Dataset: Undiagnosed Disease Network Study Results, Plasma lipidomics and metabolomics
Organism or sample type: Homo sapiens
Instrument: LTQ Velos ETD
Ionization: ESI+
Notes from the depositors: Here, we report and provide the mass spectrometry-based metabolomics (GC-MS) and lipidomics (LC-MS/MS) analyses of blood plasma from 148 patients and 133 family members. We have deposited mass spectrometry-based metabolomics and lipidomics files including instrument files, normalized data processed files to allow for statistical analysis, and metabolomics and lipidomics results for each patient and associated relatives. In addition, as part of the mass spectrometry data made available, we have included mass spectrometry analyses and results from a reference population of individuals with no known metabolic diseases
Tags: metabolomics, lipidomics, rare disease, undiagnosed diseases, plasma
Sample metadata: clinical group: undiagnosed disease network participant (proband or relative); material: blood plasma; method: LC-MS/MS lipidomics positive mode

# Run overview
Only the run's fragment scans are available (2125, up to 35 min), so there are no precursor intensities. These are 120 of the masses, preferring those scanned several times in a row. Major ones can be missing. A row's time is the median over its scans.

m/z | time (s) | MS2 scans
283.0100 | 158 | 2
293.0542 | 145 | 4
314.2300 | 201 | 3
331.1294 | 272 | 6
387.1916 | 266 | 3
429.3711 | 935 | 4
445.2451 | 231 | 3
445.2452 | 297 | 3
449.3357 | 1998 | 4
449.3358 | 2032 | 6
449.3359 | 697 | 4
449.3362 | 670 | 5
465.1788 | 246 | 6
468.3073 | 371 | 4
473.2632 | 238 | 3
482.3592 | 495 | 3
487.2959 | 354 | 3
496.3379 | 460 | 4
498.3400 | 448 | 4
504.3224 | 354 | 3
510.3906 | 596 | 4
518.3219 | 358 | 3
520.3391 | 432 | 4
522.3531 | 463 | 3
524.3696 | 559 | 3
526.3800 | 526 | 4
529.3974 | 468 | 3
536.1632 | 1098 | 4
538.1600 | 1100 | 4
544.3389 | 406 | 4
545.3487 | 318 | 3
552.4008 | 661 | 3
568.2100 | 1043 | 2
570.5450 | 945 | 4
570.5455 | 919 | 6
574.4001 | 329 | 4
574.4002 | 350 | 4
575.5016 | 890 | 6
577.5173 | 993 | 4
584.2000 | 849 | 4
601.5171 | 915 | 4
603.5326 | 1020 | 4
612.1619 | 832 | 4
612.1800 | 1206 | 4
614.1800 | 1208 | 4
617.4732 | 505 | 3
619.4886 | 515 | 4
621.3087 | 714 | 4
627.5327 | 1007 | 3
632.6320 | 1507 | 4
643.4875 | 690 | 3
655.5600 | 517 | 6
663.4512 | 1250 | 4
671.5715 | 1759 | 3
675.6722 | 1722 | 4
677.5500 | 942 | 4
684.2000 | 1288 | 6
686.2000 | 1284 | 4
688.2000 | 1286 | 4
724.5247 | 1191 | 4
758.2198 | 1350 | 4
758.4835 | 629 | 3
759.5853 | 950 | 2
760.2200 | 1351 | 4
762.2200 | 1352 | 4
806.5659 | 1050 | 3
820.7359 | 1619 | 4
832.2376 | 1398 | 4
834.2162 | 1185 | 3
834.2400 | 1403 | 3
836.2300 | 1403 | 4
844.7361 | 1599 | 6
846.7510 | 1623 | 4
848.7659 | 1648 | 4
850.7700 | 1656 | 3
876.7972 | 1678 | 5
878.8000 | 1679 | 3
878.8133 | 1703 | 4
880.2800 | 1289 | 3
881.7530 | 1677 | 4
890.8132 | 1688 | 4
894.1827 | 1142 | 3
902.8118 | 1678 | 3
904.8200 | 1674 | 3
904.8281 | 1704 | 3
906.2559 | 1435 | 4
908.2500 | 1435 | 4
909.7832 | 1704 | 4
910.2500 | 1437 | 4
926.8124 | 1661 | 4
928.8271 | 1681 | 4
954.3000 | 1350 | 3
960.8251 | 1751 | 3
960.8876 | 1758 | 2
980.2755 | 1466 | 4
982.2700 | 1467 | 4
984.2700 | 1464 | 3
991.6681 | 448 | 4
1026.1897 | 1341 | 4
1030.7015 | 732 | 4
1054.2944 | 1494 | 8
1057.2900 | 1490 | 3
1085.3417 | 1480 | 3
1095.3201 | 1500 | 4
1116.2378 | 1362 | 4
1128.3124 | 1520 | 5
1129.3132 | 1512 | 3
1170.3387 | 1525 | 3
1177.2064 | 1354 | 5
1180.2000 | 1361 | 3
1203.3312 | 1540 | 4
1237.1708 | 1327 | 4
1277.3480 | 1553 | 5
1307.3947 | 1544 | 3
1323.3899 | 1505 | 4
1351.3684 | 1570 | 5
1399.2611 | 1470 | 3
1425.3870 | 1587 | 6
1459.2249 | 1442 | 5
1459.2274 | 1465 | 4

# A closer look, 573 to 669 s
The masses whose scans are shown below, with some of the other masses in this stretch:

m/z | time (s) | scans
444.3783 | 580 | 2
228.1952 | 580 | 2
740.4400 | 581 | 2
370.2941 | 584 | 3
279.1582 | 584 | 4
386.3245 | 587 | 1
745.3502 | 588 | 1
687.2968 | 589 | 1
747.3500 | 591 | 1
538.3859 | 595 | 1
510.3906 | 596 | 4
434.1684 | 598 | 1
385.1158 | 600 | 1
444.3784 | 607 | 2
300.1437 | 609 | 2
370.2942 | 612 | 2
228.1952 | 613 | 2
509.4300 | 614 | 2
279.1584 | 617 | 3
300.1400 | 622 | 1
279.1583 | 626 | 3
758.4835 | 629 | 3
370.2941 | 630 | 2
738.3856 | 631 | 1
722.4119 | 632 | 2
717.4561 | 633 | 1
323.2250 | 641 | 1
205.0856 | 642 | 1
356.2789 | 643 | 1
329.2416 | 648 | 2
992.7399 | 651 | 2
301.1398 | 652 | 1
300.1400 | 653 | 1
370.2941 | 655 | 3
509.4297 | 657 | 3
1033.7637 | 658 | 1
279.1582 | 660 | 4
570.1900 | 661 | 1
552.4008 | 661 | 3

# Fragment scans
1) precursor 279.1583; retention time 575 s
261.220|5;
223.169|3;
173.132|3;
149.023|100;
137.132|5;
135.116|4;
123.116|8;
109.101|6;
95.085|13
C16H23O4+; most likely C16H22O4 as [M+H]+. No structure assigned. Estimated probability 0.96. Likely class: Benzene and substituted derivatives.
Assigned peaks: 95.085 C7H11+; 109.101 C8H13+; 123.116 C9H15+; 135.116 C10H15+; 137.132 C10H17+; 149.023 C8H5O3+

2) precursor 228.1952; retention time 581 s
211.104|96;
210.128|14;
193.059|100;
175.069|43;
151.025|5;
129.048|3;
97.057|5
Tentative composition C13H26NO2+. This scan alone may not settle the call. Some main peaks are unassigned, so the spectrum may be mixed.

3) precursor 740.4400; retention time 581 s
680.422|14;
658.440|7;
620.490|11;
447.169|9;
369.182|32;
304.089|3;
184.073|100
Mass differences fit C2H4O2 to 680.422. Ranked ion formulas (unconfirmed): C39H68NO8P2+, score 0.11.

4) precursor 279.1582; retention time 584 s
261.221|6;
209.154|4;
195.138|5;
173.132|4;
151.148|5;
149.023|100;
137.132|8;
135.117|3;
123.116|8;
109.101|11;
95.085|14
C16H23O4+; most likely C16H22O4 as [M+H]+. No structure assigned. Estimated probability 0.99.
Assigned peaks: 95.085 C7H11+; 109.101 C8H13+; 123.116 C9H15+; 137.132 C10H17+; 149.023 C8H5O3+; 151.148 C11H19+; 195.138 C12H19O2+ (C4H4O2 lost)

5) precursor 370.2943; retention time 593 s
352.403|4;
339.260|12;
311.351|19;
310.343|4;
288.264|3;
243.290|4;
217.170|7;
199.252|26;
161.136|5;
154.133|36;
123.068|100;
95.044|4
Tentative composition C21H40NO4+. This scan alone may not settle the call. Estimated probability 0.74.
Assigned peaks: 123.068 C7H9NO+•

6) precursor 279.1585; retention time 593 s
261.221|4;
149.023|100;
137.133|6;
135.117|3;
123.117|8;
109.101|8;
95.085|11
[M+H]+ of C16H22O4; a weak lead is Dibutyl phthalate, CCCCOC(=O)c1ccccc1C(=O)OCCCC or something close to it. Estimated probability 0.50. Likely class: Benzene and substituted derivatives.
Assigned peaks: 95.085 C7H11+; 109.101 C8H13+; 123.117 C9H15+; 137.133 C10H17+; 149.023 C8H5O3+

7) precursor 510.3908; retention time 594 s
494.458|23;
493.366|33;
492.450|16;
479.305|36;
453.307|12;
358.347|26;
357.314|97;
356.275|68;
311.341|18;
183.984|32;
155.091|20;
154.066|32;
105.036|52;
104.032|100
The ion is C26H57NO6P+. This scan alone may not settle the call.

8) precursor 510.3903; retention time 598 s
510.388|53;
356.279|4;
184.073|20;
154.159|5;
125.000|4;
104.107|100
Likely the lipid LPC O-18:0 (C26H56NO6P, [M+H]+). Estimated probability 0.74.
Assigned peaks: 104.107 C5H14NO+; 154.159 C10H20N+; 184.073 C5H15NO4P+; 510.388 C26H57NO6P+ (precursor)

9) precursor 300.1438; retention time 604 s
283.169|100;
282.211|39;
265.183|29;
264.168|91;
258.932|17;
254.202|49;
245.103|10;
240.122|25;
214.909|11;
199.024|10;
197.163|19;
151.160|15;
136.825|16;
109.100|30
Mass differences fit HCl to 264.168.

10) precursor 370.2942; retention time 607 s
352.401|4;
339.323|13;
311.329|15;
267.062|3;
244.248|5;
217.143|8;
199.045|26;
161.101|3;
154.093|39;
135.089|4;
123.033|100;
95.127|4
Tentative composition C21H40NO4+. This scan alone may not settle the call. Some main peaks are unassigned, so the spectrum may be mixed.

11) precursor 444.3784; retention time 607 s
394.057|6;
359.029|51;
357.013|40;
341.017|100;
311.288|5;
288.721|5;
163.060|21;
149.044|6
Likely siloxane background ion. Estimated probability 0.95.

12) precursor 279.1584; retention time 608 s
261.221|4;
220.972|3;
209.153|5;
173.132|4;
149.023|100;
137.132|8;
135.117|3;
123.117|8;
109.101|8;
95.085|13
C16H23O4+; most likely C16H22O4 as [M+H]+. No structure assigned. Estimated probability 0.96. Likely class: Benzene and substituted derivatives.
Assigned peaks: 95.085 C7H11+; 109.101 C8H13+; 123.117 C9H15+; 137.132 C10H17+; 149.023 C8H5O3+; 209.153 C13H21O2+ (C3H2O2 lost)

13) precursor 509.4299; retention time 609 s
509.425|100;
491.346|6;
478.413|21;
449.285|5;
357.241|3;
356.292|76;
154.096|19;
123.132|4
Ranked ion formulas (unconfirmed): C30H57N2O4+, score 0.12.

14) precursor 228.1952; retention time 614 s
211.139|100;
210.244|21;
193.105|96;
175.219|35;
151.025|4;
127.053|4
Tentative composition C13H26NO2+. This scan alone may not settle the call. Some main peaks are unassigned, so the spectrum may be mixed.

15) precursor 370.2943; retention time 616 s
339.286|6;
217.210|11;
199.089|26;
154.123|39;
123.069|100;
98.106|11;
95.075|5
Tentative composition C21H40NO4+. This scan alone may not settle the call.

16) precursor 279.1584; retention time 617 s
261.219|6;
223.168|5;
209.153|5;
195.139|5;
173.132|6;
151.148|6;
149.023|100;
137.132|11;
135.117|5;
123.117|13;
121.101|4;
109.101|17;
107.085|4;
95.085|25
C16H23O4+; most likely C16H22O4 as [M+H]+. No structure assigned. Estimated probability 0.99.
Assigned peaks: 95.085 C7H11+; 109.101 C8H13+; 123.117 C9H15+; 135.117 C10H15+; 137.132 C10H17+; 149.023 C8H5O3+; 151.148 C11H19+; 173.132 C13H17+; 195.139 C12H19O2+ (C4H4O2 lost); 209.153 C13H21O2+ (C3H2O2 lost); 223.168 C14H23O2+ (C2O2 lost)

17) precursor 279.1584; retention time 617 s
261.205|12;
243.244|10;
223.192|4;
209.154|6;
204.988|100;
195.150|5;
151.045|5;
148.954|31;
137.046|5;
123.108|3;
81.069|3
The ion is C16H23O4+. This scan alone may not settle the call. Some main peaks are unassigned, so the spectrum may be mixed.

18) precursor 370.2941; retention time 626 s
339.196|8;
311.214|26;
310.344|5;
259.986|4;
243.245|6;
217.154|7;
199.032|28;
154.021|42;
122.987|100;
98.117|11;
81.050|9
Tentative composition C21H40NO4+. Some main peaks are unassigned, so the spectrum may be mixed.

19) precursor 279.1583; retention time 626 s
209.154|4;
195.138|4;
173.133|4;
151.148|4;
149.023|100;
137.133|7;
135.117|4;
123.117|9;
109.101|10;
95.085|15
C16H23O4+; most likely C16H22O4 as [M+H]+. No structure assigned. Estimated probability 0.95. Likely class: Benzene and substituted derivatives.
Assigned peaks: 95.085 C7H11+; 109.101 C8H13+; 123.117 C9H15+; 135.117 C10H15+; 137.133 C10H17+; 149.023 C8H5O3+; 151.148 C11H19+; 209.154 C13H21O2+ (C3H2O2 lost)

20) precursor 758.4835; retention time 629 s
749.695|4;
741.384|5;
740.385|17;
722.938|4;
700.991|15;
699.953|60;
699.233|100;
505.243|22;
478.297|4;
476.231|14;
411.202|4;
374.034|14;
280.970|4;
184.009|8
Tentative composition C44H64N5O6+. Another ion of the same compound would help confirm this.

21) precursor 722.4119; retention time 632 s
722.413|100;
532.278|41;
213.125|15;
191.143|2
[M+Na]+ of C42H57N3O6; best candidate, uncertain: Antioxidant TH-1790, Cc1cc(C(C)(C)C)c(O)c(C)c1Cn1c(=O)n(Cc2c(C)cc(C(C)(C)C)c(O)c2C)c(=O)n(Cc2c(C)cc(C(C)(C)C)c(O)c2C)c1=O. Estimated probability 0.57.
Structure candidates for C42H57N3O6 [M+Na]+, most likely first: Antioxidant TH-1790, Cc1cc(C(C)(C)C)c(O)c(C)c1Cn1c(=O)n(Cc2c(C)cc(C(C)(C)C)c(O)c2C)c(=O)n(Cc2c(C)cc(C(C)(C)C)c(O)c2C)c1=O 57%; CCc1cc(Cn2c(=O)n(Cc3cc(CC)c(O)c(C(C)(C)C)c3)c(=O)n(Cc3cc(CC)c(O)c(C(C)(C)C)c3)c2=O)cc(C(C)(C)C)c1O 4%; CC(C)c1cc(Cn2c(=O)n(Cc3cc(C(C)C)c(O)c(C(C)C)c3)c(=O)n(Cc3cc(C(C)C)c(O)c(C(C)C)c3)c2=O)cc(C(C)C)c1O 4%; not listed 35%
Assigned peaks: 191.143 C13H19O+; 213.125 C13H18NaO+; 722.413 C42H57N3NaO6+ (precursor)

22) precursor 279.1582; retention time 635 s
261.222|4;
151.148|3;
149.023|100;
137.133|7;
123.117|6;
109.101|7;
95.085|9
C16H23O4+; most likely C16H22O4 as [M+H]+. No structure assigned. Estimated probability 0.95. Likely class: Benzene and substituted derivatives.
Assigned peaks: 95.085 C7H11+; 109.101 C8H13+; 123.117 C9H15+; 137.133 C10H17+; 149.023 C8H5O3+

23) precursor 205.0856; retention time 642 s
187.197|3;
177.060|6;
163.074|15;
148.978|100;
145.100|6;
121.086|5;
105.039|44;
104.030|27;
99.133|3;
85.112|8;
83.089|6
Tentative composition C12H13O3+. This scan alone may not settle the call. Some main peaks are unassigned, so the spectrum may be mixed.

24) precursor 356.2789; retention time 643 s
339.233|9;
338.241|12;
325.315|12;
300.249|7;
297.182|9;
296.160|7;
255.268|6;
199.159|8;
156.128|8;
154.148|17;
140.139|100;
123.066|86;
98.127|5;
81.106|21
The ion is C20H38NO4+. This scan alone may not settle the call. Some main peaks are unassigned, so the spectrum may be mixed.

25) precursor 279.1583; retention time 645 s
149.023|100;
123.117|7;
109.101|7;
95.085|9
[M+H]+ of C16H22O4; a weak lead is Dibutyl phthalate, CCCCOC(=O)c1ccccc1C(=O)OCCCC or something close to it. Estimated probability 0.51. Likely class: Benzene and substituted derivatives.
Assigned peaks: 95.085 C7H11+; 109.101 C8H13+; 123.117 C9H15+; 149.023 C8H5O3+

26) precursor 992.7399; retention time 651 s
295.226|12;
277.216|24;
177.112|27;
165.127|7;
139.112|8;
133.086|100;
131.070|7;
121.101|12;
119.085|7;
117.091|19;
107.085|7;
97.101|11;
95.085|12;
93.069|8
Fragments with one fitting formula: 165.127 C11H17O+, 139.112 C9H15O+, 133.086 C6H13O3+, 131.070 C6H11O3+, 121.101 C9H13+, 119.085 C9H11+, 107.085 C8H11+, 97.101 C7H13+, 95.085 C7H11+, 93.069 C7H9+. Possible markers: 133.086 (polyethylene glycol unit).

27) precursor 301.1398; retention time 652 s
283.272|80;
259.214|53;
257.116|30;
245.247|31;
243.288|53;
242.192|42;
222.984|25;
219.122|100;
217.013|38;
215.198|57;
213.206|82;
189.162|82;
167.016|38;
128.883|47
Tentative composition C16H22NaO4+. This scan alone may not settle the call.

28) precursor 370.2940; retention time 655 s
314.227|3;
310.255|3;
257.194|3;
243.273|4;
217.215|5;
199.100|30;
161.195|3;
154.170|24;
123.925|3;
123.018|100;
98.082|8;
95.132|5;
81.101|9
Tentative composition C21H40NO4+. This scan alone may not settle the call. Some main peaks are unassigned, so the spectrum may be mixed.

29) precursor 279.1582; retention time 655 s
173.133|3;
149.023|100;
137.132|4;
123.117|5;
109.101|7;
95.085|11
[M+H]+ of C16H22O4; a weak lead is Dibutyl phthalate, CCCCOC(=O)c1ccccc1C(=O)OCCCC or something close to it. Estimated probability 0.51.
Assigned peaks: 95.085 C7H11+; 109.101 C8H13+; 123.117 C9H15+; 149.023 C8H5O3+

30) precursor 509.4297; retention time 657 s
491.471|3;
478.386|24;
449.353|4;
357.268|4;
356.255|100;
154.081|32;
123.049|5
Tentative composition C30H57N2O4+. This scan alone may not settle the call.

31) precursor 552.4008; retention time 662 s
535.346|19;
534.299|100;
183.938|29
The ion is C28H59NO7P+. This scan alone may not settle the call. Some main peaks are unassigned, so the spectrum may be mixed.

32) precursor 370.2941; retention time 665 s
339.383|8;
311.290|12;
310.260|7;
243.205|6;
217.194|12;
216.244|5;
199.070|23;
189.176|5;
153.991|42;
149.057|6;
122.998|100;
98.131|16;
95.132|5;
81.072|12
Tentative composition C21H40NO4+. This scan alone may not settle the call. Some main peaks are unassigned, so the spectrum may be mixed.

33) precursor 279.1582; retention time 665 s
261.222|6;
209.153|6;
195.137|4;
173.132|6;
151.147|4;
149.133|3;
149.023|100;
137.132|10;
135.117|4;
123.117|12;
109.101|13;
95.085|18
C16H23O4+; most likely C16H22O4 as [M+H]+. No structure assigned. Estimated probability 0.94. Likely class: Benzene and substituted derivatives.
Assigned peaks: 95.085 C7H11+; 109.101 C8H13+; 123.117 C9H15+; 137.132 C10H17+; 149.023 C8H5O3+; 173.132 C13H17+; 209.153 C13H21O2+ (C3H2O2 lost)

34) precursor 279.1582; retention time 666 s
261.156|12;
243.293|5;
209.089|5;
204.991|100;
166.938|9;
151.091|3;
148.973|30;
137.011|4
The ion is C16H23O4+. This scan alone may not settle the call. Some main peaks are unassigned, so the spectrum may be mixed.

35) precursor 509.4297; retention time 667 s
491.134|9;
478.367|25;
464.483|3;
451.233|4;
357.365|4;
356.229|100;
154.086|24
Tentative composition C30H57N2O4+. This scan alone may not settle the call.

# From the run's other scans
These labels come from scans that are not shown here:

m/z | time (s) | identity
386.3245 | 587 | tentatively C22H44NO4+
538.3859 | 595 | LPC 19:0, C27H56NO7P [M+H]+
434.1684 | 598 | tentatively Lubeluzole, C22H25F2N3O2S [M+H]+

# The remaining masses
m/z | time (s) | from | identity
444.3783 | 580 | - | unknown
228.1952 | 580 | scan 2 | tentatively C13H26NO2+ (the spectrum may be mixed)
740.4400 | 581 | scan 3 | unknown
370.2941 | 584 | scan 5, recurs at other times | tentatively C21H40NO4+ (perhaps background, or a peak's tail)
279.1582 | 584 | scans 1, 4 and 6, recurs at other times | tentatively Dibutyl phthalate or an isomer, C16H22O4 [M+H]+, usually a lab contaminant (perhaps background, or a peak's tail)
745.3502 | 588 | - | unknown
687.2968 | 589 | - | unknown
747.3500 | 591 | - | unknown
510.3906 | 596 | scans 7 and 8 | likely LPC O-18:0, C26H56NO6P [M+H]+
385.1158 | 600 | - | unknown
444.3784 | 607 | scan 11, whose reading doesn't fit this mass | unknown
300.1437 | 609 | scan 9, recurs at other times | unknown (perhaps background, or a peak's tail)
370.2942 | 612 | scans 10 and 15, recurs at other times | tentatively C21H40NO4+ (the spectrum may be mixed) (perhaps background, or a peak's tail)
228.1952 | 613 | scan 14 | tentatively C13H26NO2+ (the spectrum may be mixed)
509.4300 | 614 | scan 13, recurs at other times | unknown (perhaps background, or a peak's tail)
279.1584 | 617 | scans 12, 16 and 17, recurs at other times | probably C16H22O4 [M+H]+ (perhaps background, or a peak's tail)
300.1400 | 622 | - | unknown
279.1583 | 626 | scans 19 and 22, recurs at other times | probably C16H22O4 [M+H]+ (perhaps background, or a peak's tail)
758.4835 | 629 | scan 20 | tentatively C44H64N5O6+
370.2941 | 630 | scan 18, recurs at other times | tentatively C21H40NO4+ (the spectrum may be mixed) (perhaps background, or a peak's tail)
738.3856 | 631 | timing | probably [M+K]+ of the molecule that gives 722.4119 (tentatively Antioxidant TH-1790), usually a lab contaminant
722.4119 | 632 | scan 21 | tentatively Antioxidant TH-1790, C42H57N3O6 [M+Na]+, usually a lab contaminant
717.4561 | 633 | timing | probably [M+NH4]+ of the molecule that gives 722.4119 (tentatively Antioxidant TH-1790), usually a lab contaminant
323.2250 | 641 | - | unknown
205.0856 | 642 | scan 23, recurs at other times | tentatively C12H13O3+ (the spectrum may be mixed) (perhaps background, or a peak's tail)
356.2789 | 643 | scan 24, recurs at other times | probably C20H38NO4+ (the spectrum may be mixed) (perhaps background, or a peak's tail)
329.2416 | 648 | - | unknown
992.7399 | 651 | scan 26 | unknown
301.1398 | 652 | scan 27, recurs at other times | tentatively C16H22NaO4+ (perhaps background, or a peak's tail)
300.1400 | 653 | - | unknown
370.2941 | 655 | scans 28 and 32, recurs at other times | tentatively C21H40NO4+ (the spectrum may be mixed) (perhaps background, or a peak's tail)
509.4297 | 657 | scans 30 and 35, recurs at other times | tentatively C30H57N2O4+ (perhaps background, or a peak's tail)
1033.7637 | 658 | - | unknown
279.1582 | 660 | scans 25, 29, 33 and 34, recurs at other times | tentatively Dibutyl phthalate or an isomer, C16H22O4 [M+H]+, usually a lab contaminant (perhaps background, or a peak's tail)
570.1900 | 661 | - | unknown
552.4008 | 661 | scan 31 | probably C28H59NO7P+ (the spectrum may be mixed)

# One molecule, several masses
- At 632 s, 3 masses probably come from one molecule, tentatively Antioxidant TH-1790 (C42H57N3O6), usually a lab contaminant: 722.4119 [M+Na]+, 717.4561 [M+NH4]+ and 738.3856 [M+K]+.